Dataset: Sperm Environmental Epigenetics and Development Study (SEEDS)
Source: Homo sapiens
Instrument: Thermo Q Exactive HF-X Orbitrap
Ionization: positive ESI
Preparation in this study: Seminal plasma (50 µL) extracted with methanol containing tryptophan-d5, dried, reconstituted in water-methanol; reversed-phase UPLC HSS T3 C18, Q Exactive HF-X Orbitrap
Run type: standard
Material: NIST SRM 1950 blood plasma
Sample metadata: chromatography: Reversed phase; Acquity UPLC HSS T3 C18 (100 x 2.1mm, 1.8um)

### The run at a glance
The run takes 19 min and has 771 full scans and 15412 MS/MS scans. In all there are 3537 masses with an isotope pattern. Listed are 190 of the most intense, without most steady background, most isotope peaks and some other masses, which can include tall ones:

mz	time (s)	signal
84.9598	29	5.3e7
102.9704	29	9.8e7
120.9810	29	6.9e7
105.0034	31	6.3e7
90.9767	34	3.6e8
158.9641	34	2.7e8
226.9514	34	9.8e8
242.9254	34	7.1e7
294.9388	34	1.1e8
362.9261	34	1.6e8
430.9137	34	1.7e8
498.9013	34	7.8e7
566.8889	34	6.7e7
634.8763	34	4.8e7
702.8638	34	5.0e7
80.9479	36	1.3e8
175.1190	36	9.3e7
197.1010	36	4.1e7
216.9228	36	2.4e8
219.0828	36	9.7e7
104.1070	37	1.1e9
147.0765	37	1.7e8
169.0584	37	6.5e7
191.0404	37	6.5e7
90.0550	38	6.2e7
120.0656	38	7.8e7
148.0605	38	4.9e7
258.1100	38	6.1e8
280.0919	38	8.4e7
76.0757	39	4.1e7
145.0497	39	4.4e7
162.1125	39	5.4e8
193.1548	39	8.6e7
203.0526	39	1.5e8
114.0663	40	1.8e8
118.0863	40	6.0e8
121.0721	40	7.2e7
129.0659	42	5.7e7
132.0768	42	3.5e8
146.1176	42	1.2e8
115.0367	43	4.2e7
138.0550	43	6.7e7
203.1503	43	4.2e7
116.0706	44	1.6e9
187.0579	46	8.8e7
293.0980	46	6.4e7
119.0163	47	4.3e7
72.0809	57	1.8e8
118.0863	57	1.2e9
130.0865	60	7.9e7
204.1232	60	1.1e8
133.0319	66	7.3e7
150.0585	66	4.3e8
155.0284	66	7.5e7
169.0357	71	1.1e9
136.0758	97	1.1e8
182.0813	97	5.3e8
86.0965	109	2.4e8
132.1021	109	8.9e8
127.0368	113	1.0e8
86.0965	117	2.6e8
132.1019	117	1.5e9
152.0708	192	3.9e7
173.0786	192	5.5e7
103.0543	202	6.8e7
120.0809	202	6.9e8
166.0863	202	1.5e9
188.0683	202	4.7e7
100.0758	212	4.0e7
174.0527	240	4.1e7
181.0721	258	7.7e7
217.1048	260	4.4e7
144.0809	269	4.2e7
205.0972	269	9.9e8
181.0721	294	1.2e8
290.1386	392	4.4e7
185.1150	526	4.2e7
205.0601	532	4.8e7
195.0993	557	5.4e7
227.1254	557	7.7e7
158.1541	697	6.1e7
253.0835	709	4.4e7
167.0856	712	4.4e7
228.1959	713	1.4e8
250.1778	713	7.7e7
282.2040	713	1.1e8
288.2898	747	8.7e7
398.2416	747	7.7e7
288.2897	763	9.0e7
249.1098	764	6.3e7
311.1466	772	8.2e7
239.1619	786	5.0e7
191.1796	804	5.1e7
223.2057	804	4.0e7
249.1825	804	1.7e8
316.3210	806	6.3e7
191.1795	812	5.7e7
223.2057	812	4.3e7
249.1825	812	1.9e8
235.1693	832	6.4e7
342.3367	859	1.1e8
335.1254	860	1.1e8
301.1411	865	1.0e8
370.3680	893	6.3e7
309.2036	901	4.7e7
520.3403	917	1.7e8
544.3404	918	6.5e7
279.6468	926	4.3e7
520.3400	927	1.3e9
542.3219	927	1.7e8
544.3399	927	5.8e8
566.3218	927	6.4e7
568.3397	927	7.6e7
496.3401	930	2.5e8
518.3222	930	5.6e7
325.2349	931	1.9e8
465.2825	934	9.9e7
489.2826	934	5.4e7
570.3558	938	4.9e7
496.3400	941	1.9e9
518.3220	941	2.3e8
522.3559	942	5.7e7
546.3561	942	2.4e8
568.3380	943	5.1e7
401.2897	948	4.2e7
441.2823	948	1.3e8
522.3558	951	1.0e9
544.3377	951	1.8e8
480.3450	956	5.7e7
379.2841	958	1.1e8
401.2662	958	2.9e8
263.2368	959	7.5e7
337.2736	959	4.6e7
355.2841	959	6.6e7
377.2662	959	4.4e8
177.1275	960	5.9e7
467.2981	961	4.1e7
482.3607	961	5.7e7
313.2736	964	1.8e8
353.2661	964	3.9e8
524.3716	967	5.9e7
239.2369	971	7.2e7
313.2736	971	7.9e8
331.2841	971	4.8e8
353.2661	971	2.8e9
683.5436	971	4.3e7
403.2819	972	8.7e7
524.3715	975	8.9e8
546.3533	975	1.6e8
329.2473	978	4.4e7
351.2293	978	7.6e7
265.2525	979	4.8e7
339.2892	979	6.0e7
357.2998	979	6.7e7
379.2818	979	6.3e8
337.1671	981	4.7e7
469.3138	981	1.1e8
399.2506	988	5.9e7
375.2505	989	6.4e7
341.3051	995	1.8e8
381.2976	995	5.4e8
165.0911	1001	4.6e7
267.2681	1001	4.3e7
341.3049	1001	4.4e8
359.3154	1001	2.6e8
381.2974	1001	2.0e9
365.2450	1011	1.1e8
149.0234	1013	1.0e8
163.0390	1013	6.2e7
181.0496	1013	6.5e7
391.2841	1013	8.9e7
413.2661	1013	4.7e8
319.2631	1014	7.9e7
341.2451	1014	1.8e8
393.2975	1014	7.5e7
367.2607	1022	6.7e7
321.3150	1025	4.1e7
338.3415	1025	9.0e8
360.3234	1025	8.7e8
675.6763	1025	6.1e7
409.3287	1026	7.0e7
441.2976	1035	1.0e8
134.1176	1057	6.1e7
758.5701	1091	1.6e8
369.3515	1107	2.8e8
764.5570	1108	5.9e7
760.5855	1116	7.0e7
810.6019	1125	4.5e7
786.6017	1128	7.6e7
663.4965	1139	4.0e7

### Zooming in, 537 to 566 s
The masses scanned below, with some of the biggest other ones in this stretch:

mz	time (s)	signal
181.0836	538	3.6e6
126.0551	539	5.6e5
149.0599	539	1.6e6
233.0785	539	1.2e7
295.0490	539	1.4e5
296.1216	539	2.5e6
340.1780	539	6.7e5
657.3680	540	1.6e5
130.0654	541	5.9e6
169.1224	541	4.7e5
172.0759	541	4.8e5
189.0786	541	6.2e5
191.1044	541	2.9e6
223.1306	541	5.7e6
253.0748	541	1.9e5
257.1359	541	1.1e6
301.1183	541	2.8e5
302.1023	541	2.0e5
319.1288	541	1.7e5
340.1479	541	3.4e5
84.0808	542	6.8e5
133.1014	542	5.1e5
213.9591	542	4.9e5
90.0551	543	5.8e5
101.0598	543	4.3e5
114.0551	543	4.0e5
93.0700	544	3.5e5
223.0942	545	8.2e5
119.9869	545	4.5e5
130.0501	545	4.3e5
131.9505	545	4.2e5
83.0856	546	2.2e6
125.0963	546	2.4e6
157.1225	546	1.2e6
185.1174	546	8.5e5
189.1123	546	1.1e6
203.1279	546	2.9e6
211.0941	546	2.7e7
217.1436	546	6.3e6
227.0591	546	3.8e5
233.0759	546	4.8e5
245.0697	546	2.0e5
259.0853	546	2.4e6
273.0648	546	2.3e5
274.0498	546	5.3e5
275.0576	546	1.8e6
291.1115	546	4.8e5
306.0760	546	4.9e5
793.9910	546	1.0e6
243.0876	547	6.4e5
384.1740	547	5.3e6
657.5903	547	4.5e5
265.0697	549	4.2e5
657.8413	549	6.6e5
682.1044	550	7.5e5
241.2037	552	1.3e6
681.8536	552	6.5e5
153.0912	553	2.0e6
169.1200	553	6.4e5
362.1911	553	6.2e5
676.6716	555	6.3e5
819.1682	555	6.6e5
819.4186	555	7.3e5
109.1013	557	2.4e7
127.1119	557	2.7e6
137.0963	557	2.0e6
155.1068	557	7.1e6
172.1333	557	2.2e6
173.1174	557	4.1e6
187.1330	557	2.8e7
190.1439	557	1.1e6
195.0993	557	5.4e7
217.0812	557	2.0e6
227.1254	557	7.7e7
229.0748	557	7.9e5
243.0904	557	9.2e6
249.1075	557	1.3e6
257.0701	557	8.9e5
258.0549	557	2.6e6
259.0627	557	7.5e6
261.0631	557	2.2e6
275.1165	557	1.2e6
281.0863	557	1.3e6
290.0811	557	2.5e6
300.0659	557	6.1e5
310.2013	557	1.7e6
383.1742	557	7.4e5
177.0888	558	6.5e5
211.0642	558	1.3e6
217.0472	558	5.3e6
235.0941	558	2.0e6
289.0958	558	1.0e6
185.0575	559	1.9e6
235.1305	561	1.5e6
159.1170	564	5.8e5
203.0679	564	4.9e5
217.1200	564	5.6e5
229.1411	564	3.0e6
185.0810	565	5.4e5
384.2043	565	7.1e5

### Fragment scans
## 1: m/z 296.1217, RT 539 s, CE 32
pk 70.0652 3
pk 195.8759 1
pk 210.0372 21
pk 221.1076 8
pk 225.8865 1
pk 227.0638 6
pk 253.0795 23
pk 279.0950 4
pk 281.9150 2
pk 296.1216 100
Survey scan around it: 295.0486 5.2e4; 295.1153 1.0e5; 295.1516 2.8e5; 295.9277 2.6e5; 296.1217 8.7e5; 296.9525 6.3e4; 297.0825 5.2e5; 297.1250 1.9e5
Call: C17H17N3S, [M+H]+, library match (level 2). SMILES c1ccc2c(c1)N=C(N1CCNCC1)c1ccccc1S2. Compound class: Organoheterocyclic compounds / Benzothiazepines.
Fragment ions:
70.0652 C4H8N+
210.0372 C13H8NS+ (*C1=Nc2ccccc2Sc2ccccc21)
221.1076 C15H13N2+ loss of C2H5NS
227.0638 C13H11N2S+ loss of C4H7N
253.0795 C15H13N2S+ loss of C2H5N
279.0950 C17H15N2S+ loss of NH3
296.1216 C17H18N3S+ precursor

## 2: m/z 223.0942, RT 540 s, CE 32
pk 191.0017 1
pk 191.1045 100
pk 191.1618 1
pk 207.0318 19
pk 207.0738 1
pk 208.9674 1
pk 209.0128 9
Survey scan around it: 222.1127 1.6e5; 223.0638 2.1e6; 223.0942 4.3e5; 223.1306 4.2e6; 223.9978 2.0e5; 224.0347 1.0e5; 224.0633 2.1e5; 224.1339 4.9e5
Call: Tentative composition C10H16NaO4+. The spectrum may be mixed.

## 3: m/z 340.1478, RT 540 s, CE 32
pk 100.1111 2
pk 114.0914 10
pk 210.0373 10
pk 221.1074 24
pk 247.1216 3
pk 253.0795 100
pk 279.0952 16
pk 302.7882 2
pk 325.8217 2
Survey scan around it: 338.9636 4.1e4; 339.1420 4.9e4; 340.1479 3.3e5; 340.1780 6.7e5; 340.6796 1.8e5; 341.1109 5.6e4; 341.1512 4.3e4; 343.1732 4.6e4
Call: Formula candidates: C19H22N3OS+, score 0.91; C13H23N3NaO6+, score 0.09. If right, neutral C19H21N3OS, [M+H]+. Assuming C19H22N3OS+: fragment formulas: 279.0952 C17H15N2S+, 253.0795 C15H13N2S+, 221.1074 C15H13N2+, 210.0373 C13H8NS+, 114.0914 C6H12NO+. The spectrum may be mixed.

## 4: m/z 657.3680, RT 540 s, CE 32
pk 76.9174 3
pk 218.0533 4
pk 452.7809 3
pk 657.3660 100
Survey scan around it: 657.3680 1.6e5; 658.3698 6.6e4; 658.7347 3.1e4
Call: Ion formula C28H58NaO15+; adduct and structure open. This ion alone may not settle the call.

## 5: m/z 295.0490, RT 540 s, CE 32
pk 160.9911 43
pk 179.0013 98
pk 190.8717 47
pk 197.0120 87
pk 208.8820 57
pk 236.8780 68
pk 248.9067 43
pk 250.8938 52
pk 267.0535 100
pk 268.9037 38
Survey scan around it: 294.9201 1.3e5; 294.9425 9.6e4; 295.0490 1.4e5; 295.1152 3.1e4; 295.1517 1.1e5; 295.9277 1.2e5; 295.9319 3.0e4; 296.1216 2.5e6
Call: Reads as inorganic or metal-containing ion. Confidence 0.65. The spectrum may be mixed.

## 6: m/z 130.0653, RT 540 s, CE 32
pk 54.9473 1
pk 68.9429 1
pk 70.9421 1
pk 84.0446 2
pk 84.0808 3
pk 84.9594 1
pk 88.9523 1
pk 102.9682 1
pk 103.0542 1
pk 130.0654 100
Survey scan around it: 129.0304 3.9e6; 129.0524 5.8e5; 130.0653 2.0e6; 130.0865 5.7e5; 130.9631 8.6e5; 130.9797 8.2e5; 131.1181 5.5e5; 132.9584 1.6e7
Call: Tentative composition C9H8N+. Possibly formed in the source.

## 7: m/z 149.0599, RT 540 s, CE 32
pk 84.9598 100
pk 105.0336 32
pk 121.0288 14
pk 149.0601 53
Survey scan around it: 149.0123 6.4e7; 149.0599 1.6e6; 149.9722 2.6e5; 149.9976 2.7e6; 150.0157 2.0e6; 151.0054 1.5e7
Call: Tentative composition C9H9O2+. This scan alone may not settle the call. The spectrum may be mixed.

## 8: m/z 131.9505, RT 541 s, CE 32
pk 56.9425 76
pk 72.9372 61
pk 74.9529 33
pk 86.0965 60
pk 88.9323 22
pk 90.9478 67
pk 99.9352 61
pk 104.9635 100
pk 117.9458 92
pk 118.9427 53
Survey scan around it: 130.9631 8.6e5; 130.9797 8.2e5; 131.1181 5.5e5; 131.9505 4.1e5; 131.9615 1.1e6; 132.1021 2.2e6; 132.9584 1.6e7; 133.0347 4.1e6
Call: Reads as inorganic or metal-containing ion. Confidence 0.80. The spectrum may be mixed.

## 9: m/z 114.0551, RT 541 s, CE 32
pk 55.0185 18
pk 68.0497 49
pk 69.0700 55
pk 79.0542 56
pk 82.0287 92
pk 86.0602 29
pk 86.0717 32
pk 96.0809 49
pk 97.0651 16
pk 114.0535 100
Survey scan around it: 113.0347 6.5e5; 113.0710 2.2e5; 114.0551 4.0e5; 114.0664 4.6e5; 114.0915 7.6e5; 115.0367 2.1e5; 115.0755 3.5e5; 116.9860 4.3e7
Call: C5H8NO2+; most likely C5H7NO2 as [M+H]+. No structure assigned. The spectrum may be mixed.

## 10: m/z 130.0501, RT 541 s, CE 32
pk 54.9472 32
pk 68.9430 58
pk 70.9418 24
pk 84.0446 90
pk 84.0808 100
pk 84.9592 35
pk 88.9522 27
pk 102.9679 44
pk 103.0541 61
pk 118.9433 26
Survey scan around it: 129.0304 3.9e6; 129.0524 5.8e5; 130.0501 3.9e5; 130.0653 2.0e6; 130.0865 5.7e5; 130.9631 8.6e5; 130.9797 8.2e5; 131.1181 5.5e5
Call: C5H8NO3+; most likely C5H7NO3 as [M+H]+. No structure assigned. The spectrum may be mixed.

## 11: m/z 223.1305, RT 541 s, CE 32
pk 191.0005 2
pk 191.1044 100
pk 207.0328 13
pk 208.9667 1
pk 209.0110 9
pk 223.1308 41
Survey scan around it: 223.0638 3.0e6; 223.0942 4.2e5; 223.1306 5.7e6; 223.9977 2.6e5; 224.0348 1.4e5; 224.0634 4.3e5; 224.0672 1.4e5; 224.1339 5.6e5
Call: C11H20NaO3+; most likely C11H20O3 as [M+Na]+. No structure assigned. Confidence 0.80.
Fragment ions:
191.1044 C10H16NaO2+ loss of CH4O
223.1308 C11H20NaO3+ precursor

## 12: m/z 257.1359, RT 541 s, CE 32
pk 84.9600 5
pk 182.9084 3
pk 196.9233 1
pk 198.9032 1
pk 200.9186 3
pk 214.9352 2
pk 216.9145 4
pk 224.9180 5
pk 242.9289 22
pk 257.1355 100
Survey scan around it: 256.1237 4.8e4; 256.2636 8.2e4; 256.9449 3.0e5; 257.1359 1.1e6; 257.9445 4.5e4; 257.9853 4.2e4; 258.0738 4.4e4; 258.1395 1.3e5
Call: Reads as inorganic or metal-containing ion. Confidence 0.80.

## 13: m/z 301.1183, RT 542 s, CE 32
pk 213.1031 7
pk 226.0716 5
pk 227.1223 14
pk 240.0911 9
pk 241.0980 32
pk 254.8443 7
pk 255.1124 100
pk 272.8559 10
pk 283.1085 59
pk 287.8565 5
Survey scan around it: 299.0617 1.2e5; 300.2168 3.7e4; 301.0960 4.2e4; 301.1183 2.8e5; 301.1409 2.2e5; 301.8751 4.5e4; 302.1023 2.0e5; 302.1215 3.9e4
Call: Tentative composition C16H17N2O4+. The call may need more than this one scan. Confidence 0.80.
Fragment ions:
213.1031 C13H13N2O+ loss of C3H4O3
241.0980 C14H13N2O2+ loss of C2H4O2
255.1124 C15H15N2O2+ loss of CH2O2
283.1085 C16H15N2O3+ loss of H2O

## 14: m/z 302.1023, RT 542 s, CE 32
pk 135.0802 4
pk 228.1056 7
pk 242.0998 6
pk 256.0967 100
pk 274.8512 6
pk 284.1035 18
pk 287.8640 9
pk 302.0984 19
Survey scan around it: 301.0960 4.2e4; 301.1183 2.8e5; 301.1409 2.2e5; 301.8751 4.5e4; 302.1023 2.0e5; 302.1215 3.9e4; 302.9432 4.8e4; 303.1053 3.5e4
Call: C16H16NO5+; most likely C16H15NO5 as [M+H]+. No structure assigned. Confidence 0.81.
Fragment ions:
135.0802 C9H11O+ loss of C7H5NO4
256.0967 C15H14NO3+ loss of CH2O2

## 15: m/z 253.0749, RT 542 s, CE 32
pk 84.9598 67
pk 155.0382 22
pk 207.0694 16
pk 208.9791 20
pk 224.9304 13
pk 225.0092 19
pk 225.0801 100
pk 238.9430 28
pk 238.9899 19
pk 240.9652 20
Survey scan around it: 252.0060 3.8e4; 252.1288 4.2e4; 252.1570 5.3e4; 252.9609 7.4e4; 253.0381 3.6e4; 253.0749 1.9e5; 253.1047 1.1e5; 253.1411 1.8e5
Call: Reads as calcium adduct ion (CaC8H20NO3Cl+). Confidence 0.52. The spectrum may be mixed.

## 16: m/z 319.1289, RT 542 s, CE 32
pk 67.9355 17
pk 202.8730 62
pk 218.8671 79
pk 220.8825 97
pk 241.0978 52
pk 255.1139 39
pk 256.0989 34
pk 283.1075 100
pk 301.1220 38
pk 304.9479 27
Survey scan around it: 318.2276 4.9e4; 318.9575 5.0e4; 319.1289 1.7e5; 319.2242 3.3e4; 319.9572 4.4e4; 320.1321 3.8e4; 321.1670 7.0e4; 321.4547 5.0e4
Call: Elutes with scan 14, and together they fit one molecule, C16H15NO5, as [M+H]+ there and [M+NH4]+ here. The ion is then C16H19N2O5+.

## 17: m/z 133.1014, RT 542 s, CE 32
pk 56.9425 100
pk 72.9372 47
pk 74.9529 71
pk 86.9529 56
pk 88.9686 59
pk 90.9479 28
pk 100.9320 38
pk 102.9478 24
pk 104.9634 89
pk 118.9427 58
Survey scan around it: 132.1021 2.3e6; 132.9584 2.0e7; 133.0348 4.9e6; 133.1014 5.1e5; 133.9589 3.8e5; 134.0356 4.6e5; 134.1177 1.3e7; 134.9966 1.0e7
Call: Unknown. The spectrum may be mixed.

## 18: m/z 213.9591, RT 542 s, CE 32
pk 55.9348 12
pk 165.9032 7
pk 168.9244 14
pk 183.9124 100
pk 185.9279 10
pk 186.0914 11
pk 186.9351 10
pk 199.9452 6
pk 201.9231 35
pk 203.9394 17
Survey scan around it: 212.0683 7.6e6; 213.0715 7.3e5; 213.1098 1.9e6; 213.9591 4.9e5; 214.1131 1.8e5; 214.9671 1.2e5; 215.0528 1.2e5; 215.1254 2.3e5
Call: Reads as inorganic or metal-containing ion. Confidence 0.80.

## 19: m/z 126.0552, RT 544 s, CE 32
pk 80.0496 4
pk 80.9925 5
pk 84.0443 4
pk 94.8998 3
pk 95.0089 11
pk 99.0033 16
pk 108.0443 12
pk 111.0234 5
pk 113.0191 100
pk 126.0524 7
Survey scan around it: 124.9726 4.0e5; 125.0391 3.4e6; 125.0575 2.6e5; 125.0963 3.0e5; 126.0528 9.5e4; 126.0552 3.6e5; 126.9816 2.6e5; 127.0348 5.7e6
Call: Tentative composition C6H8NO2+. Much of the strong signal is not assigned to this ion. The spectrum may be mixed.

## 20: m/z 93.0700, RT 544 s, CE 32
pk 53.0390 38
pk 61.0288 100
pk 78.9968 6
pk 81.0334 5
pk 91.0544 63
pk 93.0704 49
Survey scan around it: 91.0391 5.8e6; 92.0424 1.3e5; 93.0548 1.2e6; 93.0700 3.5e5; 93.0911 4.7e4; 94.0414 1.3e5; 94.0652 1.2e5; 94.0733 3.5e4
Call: Tentative composition C7H9+. The spectrum may be mixed.

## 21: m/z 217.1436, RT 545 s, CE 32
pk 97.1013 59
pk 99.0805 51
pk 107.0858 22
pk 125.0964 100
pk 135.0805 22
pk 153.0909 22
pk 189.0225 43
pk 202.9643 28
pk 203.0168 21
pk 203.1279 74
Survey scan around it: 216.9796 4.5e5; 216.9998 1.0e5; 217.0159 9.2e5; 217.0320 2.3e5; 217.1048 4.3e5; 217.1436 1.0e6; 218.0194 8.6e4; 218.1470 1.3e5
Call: C11H21O4+; most likely C11H20O4 as [M+H]+. No structure assigned. Confidence 0.92.
Fragment ions:
97.1013 C7H13+ loss of C4H8O4
99.0805 C6H11O+ loss of C5H10O3
107.0858 C8H11+
125.0964 C8H13O+ loss of C3H8O3
135.0805 C9H11O+
153.0909 C9H13O2+
203.1279 C10H19O4+ loss of CH2
Ranked candidates for C11H20O4 [M+H]+:
Dimethyl azelate, COC(=O)CCCCCCCC(=O)OC: 17%
10-Methoxy-10-oxodecanoic acid, COC(=O)CCCCCCCCC(=O)O: 8%
Undecanedioic acid, O=C(O)CCCCCCCCCC(=O)O: 6%
azelaic acid monoethyl ester, CCOC(=O)CCCCCCCC(=O)O: 4%
other: 65%

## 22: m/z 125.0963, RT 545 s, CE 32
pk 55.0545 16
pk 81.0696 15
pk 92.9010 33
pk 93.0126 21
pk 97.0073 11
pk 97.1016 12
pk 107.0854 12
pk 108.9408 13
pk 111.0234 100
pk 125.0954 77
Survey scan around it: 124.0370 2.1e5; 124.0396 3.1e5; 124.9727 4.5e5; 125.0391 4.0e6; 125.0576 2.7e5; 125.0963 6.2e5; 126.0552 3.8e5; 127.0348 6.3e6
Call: Ion formula C8H13O+; adduct and structure open. This scan alone may not settle the call. The spectrum may be mixed.

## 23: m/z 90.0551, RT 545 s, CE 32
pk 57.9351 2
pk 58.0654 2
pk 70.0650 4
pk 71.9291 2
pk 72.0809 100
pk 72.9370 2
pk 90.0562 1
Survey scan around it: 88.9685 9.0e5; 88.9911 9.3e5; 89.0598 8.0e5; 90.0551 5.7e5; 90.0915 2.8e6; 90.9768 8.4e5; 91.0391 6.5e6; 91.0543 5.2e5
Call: Tentative composition C3H8NO2+. Much of the strong signal is not assigned to this ion. The spectrum may be mixed.

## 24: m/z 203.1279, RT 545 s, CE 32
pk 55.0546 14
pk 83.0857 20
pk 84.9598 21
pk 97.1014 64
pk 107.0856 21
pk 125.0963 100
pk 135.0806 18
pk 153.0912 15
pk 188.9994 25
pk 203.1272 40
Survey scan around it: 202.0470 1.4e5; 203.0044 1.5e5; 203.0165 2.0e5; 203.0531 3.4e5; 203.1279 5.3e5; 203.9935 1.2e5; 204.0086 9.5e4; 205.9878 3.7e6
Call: Ion formula C10H19O4+; adduct and structure open. Possibly formed in the source. Confidence 1.00.
Fragment ions:
55.0546 C4H7+ loss of C6H12O4
83.0857 C6H11+ loss of C4H8O4
97.1014 C7H13+ loss of C3H6O4
107.0856 C8H11+
125.0963 C8H13O+ loss of C2H6O3
135.0806 C9H11O+
153.0912 C9H13O2+
203.1272 C10H19O4+ precursor

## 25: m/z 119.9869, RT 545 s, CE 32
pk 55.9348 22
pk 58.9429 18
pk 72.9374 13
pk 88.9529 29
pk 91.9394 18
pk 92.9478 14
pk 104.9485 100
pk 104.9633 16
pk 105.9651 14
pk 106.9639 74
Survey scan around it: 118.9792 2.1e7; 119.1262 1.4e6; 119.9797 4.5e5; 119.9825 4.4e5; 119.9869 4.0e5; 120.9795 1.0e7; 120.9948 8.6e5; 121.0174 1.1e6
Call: Reads as inorganic or metal-containing ion. Confidence 0.80. The spectrum may be mixed.

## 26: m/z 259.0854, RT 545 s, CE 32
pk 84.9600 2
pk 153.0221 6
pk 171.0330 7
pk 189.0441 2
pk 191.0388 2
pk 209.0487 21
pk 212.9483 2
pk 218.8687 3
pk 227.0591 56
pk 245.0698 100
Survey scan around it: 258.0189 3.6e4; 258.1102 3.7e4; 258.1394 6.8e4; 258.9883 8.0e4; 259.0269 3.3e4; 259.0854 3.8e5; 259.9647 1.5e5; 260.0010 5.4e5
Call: Reads as metal adduct ion. Confidence 0.89.

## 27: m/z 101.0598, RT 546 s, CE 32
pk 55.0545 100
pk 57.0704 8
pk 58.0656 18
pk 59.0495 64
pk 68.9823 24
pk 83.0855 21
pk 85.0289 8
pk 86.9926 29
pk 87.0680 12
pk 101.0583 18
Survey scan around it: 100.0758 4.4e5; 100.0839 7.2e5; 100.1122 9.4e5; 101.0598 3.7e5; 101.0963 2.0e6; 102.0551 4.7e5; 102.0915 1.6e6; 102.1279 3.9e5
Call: [M+H]+ of C5H8O2; best candidate, uncertain: Acetylacetone, CC(=O)CC(C)=O. Confidence 0.53. The spectrum may be mixed.
Fragment ions:
55.0545 C4H7+ loss of CH2O2
57.0704 C4H9+ loss of CO2
59.0495 C3H7O+ loss of C2H2O
85.0289 C4H5O2+ loss of CH4
Ranked candidates for C5H8O2 [M+H]+:
Acetylacetone, CC(=O)CC(C)=O: 53%
Tiglic acid, CC=C(C)C(=O)O: 4%
4-pentenoic acid, C=CCCC(=O)O: 3%
3,3-Dimethylacrylic acid, CC(C)=CC(=O)O: 3%
other: 37%

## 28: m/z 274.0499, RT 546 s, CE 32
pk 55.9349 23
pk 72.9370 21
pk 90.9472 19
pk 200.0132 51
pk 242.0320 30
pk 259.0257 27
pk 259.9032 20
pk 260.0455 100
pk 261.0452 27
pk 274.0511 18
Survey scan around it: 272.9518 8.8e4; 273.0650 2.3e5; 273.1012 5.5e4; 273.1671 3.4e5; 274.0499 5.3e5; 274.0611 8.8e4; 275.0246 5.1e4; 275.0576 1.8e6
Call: Reads as iron adduct ion (FeC10H18O5+). Confidence 0.84.

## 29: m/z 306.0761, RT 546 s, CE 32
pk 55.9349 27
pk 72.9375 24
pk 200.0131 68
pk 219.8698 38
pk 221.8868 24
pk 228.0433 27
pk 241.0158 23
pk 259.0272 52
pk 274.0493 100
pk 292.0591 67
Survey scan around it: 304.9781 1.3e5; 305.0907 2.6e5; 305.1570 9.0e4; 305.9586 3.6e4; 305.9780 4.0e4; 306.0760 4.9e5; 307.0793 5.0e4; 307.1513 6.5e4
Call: Reads as iron adduct ion (FeC12H21NO3Na+). This scan alone may not settle the call. Confidence 0.77.

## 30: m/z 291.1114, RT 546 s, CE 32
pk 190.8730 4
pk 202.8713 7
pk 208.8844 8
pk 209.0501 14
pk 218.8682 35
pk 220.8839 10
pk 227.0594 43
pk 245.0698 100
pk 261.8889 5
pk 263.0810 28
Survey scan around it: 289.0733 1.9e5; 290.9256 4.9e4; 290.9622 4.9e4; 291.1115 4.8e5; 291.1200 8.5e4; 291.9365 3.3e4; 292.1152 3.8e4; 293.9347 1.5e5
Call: Precursor loses C2H4 to 263.0810, C2H6O to 245.0698.

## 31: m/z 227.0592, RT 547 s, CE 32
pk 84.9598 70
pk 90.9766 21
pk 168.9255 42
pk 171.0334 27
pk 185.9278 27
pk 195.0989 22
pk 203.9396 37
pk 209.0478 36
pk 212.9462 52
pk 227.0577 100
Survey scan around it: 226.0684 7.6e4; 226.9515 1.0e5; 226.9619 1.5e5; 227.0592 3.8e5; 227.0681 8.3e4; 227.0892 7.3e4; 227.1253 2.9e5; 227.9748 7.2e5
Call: Precursor loses H2O to 209.0478. The spectrum may be mixed.

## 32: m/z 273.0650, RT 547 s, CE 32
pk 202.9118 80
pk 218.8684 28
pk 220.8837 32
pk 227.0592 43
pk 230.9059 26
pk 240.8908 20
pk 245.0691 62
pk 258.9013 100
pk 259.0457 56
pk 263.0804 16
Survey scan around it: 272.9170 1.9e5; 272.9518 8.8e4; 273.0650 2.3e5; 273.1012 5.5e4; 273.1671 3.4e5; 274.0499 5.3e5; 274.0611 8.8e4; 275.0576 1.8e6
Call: Precursor loses CO to 245.0691, CH2O2 to 227.0592. The spectrum may be mixed.

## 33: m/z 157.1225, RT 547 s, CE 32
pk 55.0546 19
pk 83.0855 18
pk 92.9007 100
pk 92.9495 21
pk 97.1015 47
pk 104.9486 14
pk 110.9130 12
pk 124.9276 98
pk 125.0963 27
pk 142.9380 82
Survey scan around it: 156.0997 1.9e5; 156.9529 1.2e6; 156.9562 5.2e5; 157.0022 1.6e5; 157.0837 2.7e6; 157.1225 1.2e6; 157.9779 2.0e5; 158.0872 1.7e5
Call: C9H17O2+; most likely C9H16O2 as [M+H]+. No structure assigned. Much of the strong signal is not assigned to this ion. The spectrum may be mixed.

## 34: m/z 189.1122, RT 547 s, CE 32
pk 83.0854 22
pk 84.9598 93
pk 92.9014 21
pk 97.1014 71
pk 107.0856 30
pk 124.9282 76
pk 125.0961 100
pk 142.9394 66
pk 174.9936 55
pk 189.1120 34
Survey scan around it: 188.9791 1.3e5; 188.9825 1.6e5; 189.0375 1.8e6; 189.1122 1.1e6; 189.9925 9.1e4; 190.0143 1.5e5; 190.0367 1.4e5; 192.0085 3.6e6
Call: C9H17O4+; most likely C9H16O4 as [M+H]+. No structure assigned. Much of the strong signal is not assigned to this ion. The spectrum may be mixed.

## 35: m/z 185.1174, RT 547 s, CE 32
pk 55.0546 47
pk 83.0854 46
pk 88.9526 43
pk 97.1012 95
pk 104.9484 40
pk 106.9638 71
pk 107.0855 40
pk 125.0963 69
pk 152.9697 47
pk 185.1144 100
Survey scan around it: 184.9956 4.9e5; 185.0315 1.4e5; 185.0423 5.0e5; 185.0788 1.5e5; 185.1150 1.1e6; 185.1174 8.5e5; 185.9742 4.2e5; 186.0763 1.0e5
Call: Precursor loses C2H4O2 to 125.0963. By mass alone: 125.0963 C8H13O+, 107.0855 C8H11+, 97.1012 C7H13+, 83.0854 C6H11+, 55.0546 C4H7+. The spectrum may be mixed.

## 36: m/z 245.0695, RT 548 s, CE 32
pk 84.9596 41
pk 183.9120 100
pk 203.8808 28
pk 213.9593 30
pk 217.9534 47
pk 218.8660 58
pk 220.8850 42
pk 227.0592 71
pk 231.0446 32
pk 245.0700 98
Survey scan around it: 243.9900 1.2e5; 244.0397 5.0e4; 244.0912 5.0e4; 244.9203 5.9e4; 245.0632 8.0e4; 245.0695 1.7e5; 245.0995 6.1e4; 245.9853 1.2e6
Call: Precursor loses H2O to 227.0592. The spectrum may be mixed.

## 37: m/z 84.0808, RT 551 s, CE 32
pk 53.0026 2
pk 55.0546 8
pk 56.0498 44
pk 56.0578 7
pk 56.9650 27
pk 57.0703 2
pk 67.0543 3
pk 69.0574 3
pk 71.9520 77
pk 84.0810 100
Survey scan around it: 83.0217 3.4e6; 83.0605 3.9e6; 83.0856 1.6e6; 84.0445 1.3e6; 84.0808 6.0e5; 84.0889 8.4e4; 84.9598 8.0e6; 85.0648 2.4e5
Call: Ion formula C5H10N+; adduct and structure open. The spectrum may be mixed.

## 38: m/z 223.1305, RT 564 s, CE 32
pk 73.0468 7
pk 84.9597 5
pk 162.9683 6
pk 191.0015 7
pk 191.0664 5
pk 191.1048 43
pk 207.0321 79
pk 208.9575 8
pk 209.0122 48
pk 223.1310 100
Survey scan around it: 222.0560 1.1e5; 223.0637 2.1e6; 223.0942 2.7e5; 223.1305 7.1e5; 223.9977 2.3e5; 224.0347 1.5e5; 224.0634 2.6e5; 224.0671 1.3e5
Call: Reads as siloxane background ion. Confidence 0.95. The spectrum may be mixed.

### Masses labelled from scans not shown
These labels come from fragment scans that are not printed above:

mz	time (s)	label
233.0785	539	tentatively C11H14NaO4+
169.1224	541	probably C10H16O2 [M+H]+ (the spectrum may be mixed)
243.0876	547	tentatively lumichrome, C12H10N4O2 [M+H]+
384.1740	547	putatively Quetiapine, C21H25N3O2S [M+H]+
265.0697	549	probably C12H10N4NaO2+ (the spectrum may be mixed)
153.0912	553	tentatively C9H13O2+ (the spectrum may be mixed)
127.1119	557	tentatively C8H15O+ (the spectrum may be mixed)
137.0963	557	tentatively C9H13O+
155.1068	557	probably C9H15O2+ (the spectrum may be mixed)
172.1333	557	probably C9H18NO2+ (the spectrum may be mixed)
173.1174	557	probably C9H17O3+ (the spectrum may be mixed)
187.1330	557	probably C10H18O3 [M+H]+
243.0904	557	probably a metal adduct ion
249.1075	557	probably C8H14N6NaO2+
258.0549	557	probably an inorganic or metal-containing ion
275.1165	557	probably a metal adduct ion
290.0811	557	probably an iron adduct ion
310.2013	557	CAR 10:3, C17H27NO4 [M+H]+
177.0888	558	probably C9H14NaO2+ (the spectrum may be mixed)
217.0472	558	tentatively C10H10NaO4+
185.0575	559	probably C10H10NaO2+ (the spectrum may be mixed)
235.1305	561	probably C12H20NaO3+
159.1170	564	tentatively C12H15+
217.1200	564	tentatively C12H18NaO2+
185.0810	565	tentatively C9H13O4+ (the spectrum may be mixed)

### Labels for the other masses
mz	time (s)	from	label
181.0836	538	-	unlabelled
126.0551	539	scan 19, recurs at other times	tentatively C6H8NO2+ (the spectrum may be mixed) (perhaps background, or a peak's tail)
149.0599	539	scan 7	tentatively C9H9O2+ (the spectrum may be mixed)
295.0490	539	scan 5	probably an inorganic or metal-containing ion
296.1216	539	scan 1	putatively c1ccc2c(c1)N=C(N1CCNCC1)c1ccccc1S2, C17H17N3S [M+H]+
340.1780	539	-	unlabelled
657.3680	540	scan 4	probably C28H58NaO15+
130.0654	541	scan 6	tentatively C9H8N+
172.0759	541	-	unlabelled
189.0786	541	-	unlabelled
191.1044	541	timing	probably [M+Na]+ of the molecule that gives 169.1224 (C10H16O2)
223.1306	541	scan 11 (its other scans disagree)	probably C11H20O3 [M+Na]+
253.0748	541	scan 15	probably a calcium adduct ion
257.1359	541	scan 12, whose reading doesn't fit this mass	unlabelled
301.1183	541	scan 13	tentatively C16H17N2O4+
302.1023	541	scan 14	probably C16H15NO5 [M+H]+
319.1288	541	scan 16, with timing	probably [M+NH4]+ of the molecule that gives 302.1023 (C16H15NO5)
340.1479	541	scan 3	unlabelled
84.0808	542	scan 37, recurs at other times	probably C5H10N+ (the spectrum may be mixed) (perhaps background, or a peak's tail)
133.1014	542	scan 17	unlabelled
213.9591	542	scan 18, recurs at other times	probably an inorganic or metal-containing ion (perhaps background, or a peak's tail)
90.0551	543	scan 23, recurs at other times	tentatively C3H8NO2+ (the spectrum may be mixed) (perhaps background, or a peak's tail)
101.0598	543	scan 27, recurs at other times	tentatively Acetylacetone, C5H8O2 [M+H]+ (the spectrum may be mixed) (perhaps background, or a peak's tail)
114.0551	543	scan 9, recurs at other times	probably C5H7NO2 [M+H]+ (the spectrum may be mixed) (perhaps background, or a peak's tail)
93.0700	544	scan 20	tentatively C7H9+ (the spectrum may be mixed)
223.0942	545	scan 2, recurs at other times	tentatively C10H16NaO4+ (the spectrum may be mixed) (perhaps background, or a peak's tail)
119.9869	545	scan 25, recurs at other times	probably an inorganic or metal-containing ion (perhaps background, or a peak's tail)
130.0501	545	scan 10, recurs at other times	probably C5H7NO3 [M+H]+ (the spectrum may be mixed) (perhaps background, or a peak's tail)
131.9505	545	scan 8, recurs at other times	probably an inorganic or metal-containing ion (perhaps background, or a peak's tail)
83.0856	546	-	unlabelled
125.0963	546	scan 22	probably C8H13O+ (the spectrum may be mixed)
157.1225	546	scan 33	probably C9H16O2 [M+H]+ (the spectrum may be mixed)
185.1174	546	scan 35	unlabelled
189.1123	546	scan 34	probably C9H16O4 [M+H]+ (the spectrum may be mixed)
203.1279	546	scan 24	C10H19O4+
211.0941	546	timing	probably [M+Na]+ of the molecule that gives 189.1123 (C9H16O4)
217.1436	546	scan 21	probably C11H20O4 [M+H]+
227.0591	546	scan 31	unlabelled
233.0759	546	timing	probably [M+2Na-H]+ of the molecule that gives 189.1123 (C9H16O4)
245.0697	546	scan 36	unlabelled
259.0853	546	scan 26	probably a metal adduct ion
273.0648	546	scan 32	unlabelled
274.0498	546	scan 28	probably an iron adduct ion
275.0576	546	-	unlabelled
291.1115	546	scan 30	unlabelled
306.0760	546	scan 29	probably an iron adduct ion
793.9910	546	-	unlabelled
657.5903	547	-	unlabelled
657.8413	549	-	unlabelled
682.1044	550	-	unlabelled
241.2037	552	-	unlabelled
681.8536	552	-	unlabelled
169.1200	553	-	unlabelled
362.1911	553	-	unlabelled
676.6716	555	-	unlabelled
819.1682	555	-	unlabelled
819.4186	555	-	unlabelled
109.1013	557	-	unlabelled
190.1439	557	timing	probably [M+NH4]+ of the molecule that gives 173.1174 (C9H16O3)
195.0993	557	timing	probably [M+Na]+ of the molecule that gives 173.1174 (C9H16O3)
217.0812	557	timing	probably [M+2Na-H]+ of the molecule that gives 173.1174 (C9H16O3)
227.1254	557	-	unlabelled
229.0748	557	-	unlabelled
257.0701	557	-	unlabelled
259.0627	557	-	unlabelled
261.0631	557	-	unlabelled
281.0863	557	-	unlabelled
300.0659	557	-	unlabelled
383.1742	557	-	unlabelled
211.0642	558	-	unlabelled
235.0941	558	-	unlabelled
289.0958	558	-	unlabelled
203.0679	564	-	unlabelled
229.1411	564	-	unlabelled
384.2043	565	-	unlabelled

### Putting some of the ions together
- At 541 s, 2 masses probably come from one molecule, C16H15NO5: 302.1023 [M+H]+ and 319.1288 [M+NH4]+.
- At 541 s, 2 masses probably come from one molecule, C10H16O2: 169.1224 [M+H]+ and 191.1044 [M+Na]+.
- At 546 s, 3 masses probably come from one molecule, C9H16O4: 189.1123 [M+H]+, 211.0941 [M+Na]+ and 233.0759 [M+2Na-H]+.
- At 557 s, 4 masses probably come from one molecule, C9H16O3: 173.1174 [M+H]+, 195.0993 [M+Na]+, 190.1439 [M+NH4]+ and 217.0812 [M+2Na-H]+.